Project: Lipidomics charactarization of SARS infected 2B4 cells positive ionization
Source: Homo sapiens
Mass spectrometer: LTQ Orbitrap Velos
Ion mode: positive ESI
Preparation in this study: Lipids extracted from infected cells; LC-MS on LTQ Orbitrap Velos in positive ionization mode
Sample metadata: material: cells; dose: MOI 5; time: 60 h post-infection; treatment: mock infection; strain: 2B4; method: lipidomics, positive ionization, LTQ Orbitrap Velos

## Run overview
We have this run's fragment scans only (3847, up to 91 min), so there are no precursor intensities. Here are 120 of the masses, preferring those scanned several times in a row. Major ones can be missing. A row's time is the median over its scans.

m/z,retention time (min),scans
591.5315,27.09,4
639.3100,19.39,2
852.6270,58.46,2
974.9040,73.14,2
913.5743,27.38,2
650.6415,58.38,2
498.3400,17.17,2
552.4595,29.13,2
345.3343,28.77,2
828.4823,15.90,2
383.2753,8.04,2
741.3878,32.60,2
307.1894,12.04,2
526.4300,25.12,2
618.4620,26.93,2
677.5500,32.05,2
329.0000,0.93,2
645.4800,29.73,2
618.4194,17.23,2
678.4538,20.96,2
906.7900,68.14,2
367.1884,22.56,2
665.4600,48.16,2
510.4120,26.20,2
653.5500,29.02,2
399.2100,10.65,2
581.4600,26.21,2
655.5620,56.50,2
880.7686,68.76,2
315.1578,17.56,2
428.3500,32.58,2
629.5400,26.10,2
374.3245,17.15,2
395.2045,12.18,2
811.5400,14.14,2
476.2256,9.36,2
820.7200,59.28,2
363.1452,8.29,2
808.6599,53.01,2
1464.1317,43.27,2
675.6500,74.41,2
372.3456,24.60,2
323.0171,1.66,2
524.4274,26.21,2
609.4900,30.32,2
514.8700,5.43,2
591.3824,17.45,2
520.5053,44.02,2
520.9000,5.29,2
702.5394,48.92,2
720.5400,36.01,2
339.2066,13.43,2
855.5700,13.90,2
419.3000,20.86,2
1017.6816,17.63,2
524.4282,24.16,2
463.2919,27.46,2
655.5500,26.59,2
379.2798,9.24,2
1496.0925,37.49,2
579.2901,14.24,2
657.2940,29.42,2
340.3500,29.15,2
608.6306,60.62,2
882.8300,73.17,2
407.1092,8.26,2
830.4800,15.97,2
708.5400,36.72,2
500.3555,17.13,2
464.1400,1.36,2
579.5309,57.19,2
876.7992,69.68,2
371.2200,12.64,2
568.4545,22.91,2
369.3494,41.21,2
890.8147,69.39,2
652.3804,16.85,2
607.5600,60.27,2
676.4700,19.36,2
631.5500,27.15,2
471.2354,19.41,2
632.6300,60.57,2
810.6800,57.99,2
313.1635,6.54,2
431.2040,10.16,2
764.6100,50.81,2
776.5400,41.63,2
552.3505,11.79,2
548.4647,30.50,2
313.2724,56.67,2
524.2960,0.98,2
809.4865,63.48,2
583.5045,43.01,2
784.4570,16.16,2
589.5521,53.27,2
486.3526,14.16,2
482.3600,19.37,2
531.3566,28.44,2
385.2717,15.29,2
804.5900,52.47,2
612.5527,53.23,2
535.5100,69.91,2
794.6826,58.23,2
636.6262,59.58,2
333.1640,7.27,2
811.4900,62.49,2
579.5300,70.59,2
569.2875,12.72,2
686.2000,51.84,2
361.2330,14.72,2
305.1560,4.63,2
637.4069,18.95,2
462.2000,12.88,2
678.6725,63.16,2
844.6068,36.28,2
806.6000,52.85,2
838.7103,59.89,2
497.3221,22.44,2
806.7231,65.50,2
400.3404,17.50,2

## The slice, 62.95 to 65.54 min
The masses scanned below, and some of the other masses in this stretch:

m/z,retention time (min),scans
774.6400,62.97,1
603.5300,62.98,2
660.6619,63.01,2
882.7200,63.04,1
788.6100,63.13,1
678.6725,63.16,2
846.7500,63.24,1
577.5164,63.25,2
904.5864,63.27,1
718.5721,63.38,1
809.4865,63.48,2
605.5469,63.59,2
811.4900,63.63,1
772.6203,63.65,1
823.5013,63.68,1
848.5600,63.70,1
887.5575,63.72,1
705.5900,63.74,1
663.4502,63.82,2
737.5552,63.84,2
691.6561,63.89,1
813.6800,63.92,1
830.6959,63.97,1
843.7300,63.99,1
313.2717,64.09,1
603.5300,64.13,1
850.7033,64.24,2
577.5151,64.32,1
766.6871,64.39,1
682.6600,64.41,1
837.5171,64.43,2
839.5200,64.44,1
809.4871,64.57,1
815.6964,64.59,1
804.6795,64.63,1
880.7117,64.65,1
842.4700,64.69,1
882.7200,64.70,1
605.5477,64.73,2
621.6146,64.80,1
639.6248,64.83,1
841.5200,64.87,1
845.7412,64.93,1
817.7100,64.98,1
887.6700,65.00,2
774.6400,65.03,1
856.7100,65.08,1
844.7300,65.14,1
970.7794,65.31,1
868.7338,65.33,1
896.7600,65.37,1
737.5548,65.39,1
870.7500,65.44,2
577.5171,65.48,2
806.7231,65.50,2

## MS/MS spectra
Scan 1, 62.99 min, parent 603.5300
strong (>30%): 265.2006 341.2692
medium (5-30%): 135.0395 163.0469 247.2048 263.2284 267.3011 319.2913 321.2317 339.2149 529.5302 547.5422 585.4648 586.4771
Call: Composition C39H71O4+; not identified further. This scan alone may not settle the call.

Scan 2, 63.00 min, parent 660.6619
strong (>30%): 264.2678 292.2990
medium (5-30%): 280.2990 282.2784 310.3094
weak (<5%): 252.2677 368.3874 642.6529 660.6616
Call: Cer 44:1;O2, C44H87NO3, [M+H-H2O]+; ceramide by its class-specific fragments. Sum composition; the individual chains are not resolved.
Annotated peaks:
- 264.2678: C18H34N+
- 280.2990: C19H38N+
- 282.2784: C18H36NO+
- 292.2990: C20H38N+
- 310.3094: C20H40NO+
- 660.6616: C44H86NO2+ precursor

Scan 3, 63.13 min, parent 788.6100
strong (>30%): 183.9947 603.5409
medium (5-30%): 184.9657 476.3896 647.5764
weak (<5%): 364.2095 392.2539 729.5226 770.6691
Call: Best ion formula, uncertain: C44H87NO8P+. This scan alone may not settle the call.

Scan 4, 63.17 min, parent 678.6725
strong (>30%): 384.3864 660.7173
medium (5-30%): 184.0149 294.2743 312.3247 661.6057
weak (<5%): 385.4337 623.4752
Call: Best ion formula, uncertain: C44H88NO3+. This scan alone may not settle the call.

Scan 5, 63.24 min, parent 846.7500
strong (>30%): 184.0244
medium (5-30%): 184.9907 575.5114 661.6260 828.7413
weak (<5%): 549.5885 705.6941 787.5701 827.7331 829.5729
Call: Best ion formula, uncertain: C53H100NO6+.

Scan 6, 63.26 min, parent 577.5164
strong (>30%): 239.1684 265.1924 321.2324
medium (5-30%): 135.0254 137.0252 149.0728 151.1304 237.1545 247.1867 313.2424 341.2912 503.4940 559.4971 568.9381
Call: Composition C37H69O4+; not identified further. This scan alone may not settle the call.

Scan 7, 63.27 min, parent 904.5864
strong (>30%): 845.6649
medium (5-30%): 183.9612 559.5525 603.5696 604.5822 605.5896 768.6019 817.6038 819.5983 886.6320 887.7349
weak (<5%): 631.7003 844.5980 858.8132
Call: Best ion formula, uncertain: C47H87NO13P+. Some main peaks are unassigned, so the spectrum may be mixed.

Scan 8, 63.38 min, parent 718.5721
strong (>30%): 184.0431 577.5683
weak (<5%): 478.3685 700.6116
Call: Best ion formula, uncertain: C40H81NO7P+. This scan alone may not settle the call.

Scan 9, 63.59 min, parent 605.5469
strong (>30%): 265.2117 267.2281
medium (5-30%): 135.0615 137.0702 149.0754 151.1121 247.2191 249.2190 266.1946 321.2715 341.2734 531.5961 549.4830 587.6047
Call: Composition C39H73O4+; not identified further. This scan alone may not settle the call.

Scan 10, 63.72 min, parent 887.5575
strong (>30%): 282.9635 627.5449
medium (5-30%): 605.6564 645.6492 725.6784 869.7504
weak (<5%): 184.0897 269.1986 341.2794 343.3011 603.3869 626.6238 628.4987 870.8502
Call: Likely formula C45H85O13P ([M+Na]+, ion C45H85NaO13P+). Class: Glycerophospholipids. This scan alone may not settle the call.
Annotated peaks:
- 341.2794: C22H38NaO+

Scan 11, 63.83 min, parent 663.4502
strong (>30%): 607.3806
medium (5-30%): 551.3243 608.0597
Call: Best ion formula, uncertain: C42H64O4P+. Some main peaks are unassigned, so the spectrum may be mixed.

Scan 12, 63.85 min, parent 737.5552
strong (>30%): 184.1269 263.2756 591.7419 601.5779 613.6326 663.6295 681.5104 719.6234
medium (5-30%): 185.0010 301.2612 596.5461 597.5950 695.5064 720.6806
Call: Best ion formula, uncertain: C42H78N2O6P+. This scan alone may not settle the call.

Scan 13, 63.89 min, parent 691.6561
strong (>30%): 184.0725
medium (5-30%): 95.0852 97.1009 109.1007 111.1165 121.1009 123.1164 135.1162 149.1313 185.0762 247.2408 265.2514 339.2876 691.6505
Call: By mass alone: 149.1313 C11H17+, 135.1162 C10H15+, 123.1164 C9H15+, 121.1009 C9H13+, 111.1165 C8H15+, 109.1007 C8H13+, 97.1009 C7H13+, 95.0852 C7H11+. Formula: undetermined. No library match.

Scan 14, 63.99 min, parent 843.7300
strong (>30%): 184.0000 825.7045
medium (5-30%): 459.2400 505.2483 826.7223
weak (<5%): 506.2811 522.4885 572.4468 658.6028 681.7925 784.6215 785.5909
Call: A weak lead: SM 44:1;O2, C49H99N2O6P, [M+H]+. This scan alone may not settle the call.
Annotated peaks:
- 184.0000: C3H7NO6P+

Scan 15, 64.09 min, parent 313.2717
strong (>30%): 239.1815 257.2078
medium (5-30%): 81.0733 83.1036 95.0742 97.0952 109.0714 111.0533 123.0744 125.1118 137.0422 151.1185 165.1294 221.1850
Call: Composition C19H37O3+; not identified further. This scan alone may not settle the call. Some main peaks are unassigned, so the spectrum may be mixed.

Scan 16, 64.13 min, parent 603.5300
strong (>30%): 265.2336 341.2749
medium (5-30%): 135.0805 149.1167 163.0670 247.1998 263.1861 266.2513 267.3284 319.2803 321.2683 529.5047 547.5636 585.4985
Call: Best ion formula, uncertain: C39H71O4+. This scan alone may not settle the call. Some main peaks are unassigned, so the spectrum may be mixed.

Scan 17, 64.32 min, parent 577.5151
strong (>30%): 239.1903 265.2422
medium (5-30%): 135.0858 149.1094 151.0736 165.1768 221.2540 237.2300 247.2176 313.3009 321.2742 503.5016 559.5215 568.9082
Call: Composition C37H69O4+; not identified further. This scan alone may not settle the call.

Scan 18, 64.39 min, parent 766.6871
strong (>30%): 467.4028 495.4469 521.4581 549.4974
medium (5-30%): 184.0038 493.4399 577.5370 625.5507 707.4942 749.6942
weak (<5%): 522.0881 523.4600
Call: Composition C47H92NO6+; not identified further.

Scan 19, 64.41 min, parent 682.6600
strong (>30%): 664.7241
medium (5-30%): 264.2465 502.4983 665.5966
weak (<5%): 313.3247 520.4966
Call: Likely inorganic or metal-containing ion.

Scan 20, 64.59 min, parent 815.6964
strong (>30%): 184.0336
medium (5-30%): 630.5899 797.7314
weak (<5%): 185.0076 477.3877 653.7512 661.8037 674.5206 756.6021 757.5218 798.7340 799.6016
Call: Best ion formula, uncertain: C47H96N2O6P+. This scan alone may not settle the call. Some main peaks are unassigned, so the spectrum may be mixed.

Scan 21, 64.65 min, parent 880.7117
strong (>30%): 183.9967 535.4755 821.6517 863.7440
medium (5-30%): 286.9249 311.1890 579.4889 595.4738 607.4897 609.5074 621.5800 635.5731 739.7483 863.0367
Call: Best ion formula, uncertain: C52H99NO7P+. This scan alone may not settle the call. Some main peaks are unassigned, so the spectrum may be mixed.

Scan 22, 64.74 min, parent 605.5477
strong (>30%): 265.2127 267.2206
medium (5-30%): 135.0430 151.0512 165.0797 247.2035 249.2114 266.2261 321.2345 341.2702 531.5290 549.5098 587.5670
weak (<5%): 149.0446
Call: Composition C39H73O4+; not identified further. This scan alone may not settle the call.

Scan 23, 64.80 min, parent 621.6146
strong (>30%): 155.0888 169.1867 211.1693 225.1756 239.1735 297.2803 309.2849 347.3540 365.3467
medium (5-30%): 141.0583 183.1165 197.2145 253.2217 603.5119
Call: Best ion formula, uncertain: C41H81O3+. This scan alone may not settle the call. Some main peaks are unassigned, so the spectrum may be mixed.

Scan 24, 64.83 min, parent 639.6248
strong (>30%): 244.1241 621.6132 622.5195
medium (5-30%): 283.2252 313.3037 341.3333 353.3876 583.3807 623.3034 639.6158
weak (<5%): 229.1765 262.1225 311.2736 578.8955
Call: Best ion formula, uncertain: C41H83O4+.
Annotated peaks:
- 283.2252: C17H31O3+
- 621.6132: C41H81O3+

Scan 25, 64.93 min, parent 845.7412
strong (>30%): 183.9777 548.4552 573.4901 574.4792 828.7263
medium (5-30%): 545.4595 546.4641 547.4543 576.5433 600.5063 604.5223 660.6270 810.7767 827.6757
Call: Best ion formula, uncertain: C53H98NO6+. What was isolated is the M+1 isotope of that ion.

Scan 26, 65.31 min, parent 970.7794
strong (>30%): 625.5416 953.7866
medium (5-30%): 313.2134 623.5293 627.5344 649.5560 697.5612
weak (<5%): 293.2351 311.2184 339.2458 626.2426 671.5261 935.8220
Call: Best ion formula, uncertain: C63H104NO6+. This scan alone may not settle the call.
Annotated peaks:
- 313.2134: C21H29O2+
- 625.5416: C41H71NO3+•
- 649.5560: C47H71N+•
- 697.5612: C44H75NO5+•

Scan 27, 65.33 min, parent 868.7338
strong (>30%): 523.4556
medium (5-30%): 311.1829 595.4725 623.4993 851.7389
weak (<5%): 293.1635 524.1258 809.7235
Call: Best ion formula, uncertain: C55H98NO6+. Class: Glycerolipids.
Annotated peaks:
- 311.1829: C17H27O5+
- 595.4725: C39H63O4+
- 623.4993: C41H67O4+

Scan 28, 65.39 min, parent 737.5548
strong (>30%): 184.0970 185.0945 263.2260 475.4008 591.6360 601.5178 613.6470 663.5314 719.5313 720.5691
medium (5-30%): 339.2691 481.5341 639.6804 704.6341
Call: Best ion formula, uncertain: C42H78N2O6P+. This scan alone may not settle the call.

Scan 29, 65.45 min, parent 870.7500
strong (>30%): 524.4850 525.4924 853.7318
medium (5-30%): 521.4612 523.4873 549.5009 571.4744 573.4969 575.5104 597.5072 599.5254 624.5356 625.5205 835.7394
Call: Best ion formula, uncertain: C55H100NO6+.

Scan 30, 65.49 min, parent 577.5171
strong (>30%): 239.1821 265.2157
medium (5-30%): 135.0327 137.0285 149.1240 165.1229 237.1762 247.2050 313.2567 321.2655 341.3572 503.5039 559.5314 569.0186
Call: Best ion formula, uncertain: C37H69O4+.
Annotated peaks:
- 247.2050: C17H27O+
- 265.2157: C17H29O2+

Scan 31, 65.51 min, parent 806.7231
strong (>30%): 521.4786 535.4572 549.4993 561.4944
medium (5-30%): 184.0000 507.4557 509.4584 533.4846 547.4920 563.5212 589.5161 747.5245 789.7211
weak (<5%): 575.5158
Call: Best ion formula, uncertain: C50H96NO6+. This scan alone may not settle the call.
Annotated peaks:
- 535.4572: C33H61NO4+•
- 547.4920: C32H67O6+
- 589.5161: C38H69O4+

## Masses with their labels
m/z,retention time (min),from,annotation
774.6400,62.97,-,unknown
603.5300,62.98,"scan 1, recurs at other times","probably C39H71O4+ (perhaps background, or a peak's tail)"
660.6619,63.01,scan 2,"Cer 44:1;O2, C44H87NO3 [M+H-H2O]+"
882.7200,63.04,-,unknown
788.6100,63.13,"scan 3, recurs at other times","tentatively C44H87NO8P+ (perhaps background, or a peak's tail)"
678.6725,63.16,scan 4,tentatively C44H88NO3+
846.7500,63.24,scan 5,tentatively C53H100NO6+
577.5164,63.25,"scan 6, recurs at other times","probably C37H69O4+ (perhaps background, or a peak's tail)"
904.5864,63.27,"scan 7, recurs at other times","tentatively C47H87NO13P+ (the spectrum may be mixed) (perhaps background, or a peak's tail)"
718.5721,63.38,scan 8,tentatively C40H81NO7P+
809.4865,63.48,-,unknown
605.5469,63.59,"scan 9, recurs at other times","probably C39H73O4+ (perhaps background, or a peak's tail)"
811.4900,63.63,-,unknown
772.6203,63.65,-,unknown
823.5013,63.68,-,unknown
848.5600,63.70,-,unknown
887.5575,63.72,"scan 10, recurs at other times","probably C45H85O13P [M+Na]+ (perhaps background, or a peak's tail)"
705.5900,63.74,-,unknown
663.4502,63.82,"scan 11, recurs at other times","tentatively C42H64O4P+ (the spectrum may be mixed) (perhaps background, or a peak's tail)"
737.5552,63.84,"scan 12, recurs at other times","tentatively C42H78N2O6P+ (perhaps background, or a peak's tail)"
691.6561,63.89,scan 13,unknown
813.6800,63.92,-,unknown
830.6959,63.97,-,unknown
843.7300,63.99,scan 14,"tentatively SM 44:1;O2, C49H99N2O6P [M+H]+"
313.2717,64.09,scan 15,probably C19H37O3+ (the spectrum may be mixed)
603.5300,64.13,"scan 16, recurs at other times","tentatively C39H71O4+ (the spectrum may be mixed) (perhaps background, or a peak's tail)"
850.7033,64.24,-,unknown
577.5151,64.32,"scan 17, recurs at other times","probably C37H69O4+ (perhaps background, or a peak's tail)"
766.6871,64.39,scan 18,probably C47H92NO6+
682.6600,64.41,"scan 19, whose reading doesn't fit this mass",unknown
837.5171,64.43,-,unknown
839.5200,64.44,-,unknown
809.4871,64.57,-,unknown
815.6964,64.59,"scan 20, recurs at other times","tentatively C47H96N2O6P+ (the spectrum may be mixed) (perhaps background, or a peak's tail)"
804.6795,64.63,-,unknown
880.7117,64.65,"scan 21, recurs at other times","tentatively C52H99NO7P+ (the spectrum may be mixed) (perhaps background, or a peak's tail)"
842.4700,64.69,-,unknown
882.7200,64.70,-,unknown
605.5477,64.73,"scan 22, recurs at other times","probably C39H73O4+ (perhaps background, or a peak's tail)"
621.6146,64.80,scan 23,tentatively C41H81O3+ (the spectrum may be mixed)
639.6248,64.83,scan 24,tentatively C41H83O4+
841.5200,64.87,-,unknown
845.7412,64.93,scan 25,perhaps an isotope peak of C53H98NO6+
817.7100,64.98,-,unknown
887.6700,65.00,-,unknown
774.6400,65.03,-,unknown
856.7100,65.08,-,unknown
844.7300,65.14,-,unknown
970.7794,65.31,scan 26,tentatively C63H104NO6+
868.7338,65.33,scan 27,tentatively C55H98NO6+
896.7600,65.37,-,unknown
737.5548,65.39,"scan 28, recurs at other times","tentatively C42H78N2O6P+ (perhaps background, or a peak's tail)"
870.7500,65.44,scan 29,tentatively C55H100NO6+
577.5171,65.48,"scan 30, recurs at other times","tentatively C37H69O4+ (perhaps background, or a peak's tail)"
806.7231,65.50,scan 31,tentatively C50H96NO6+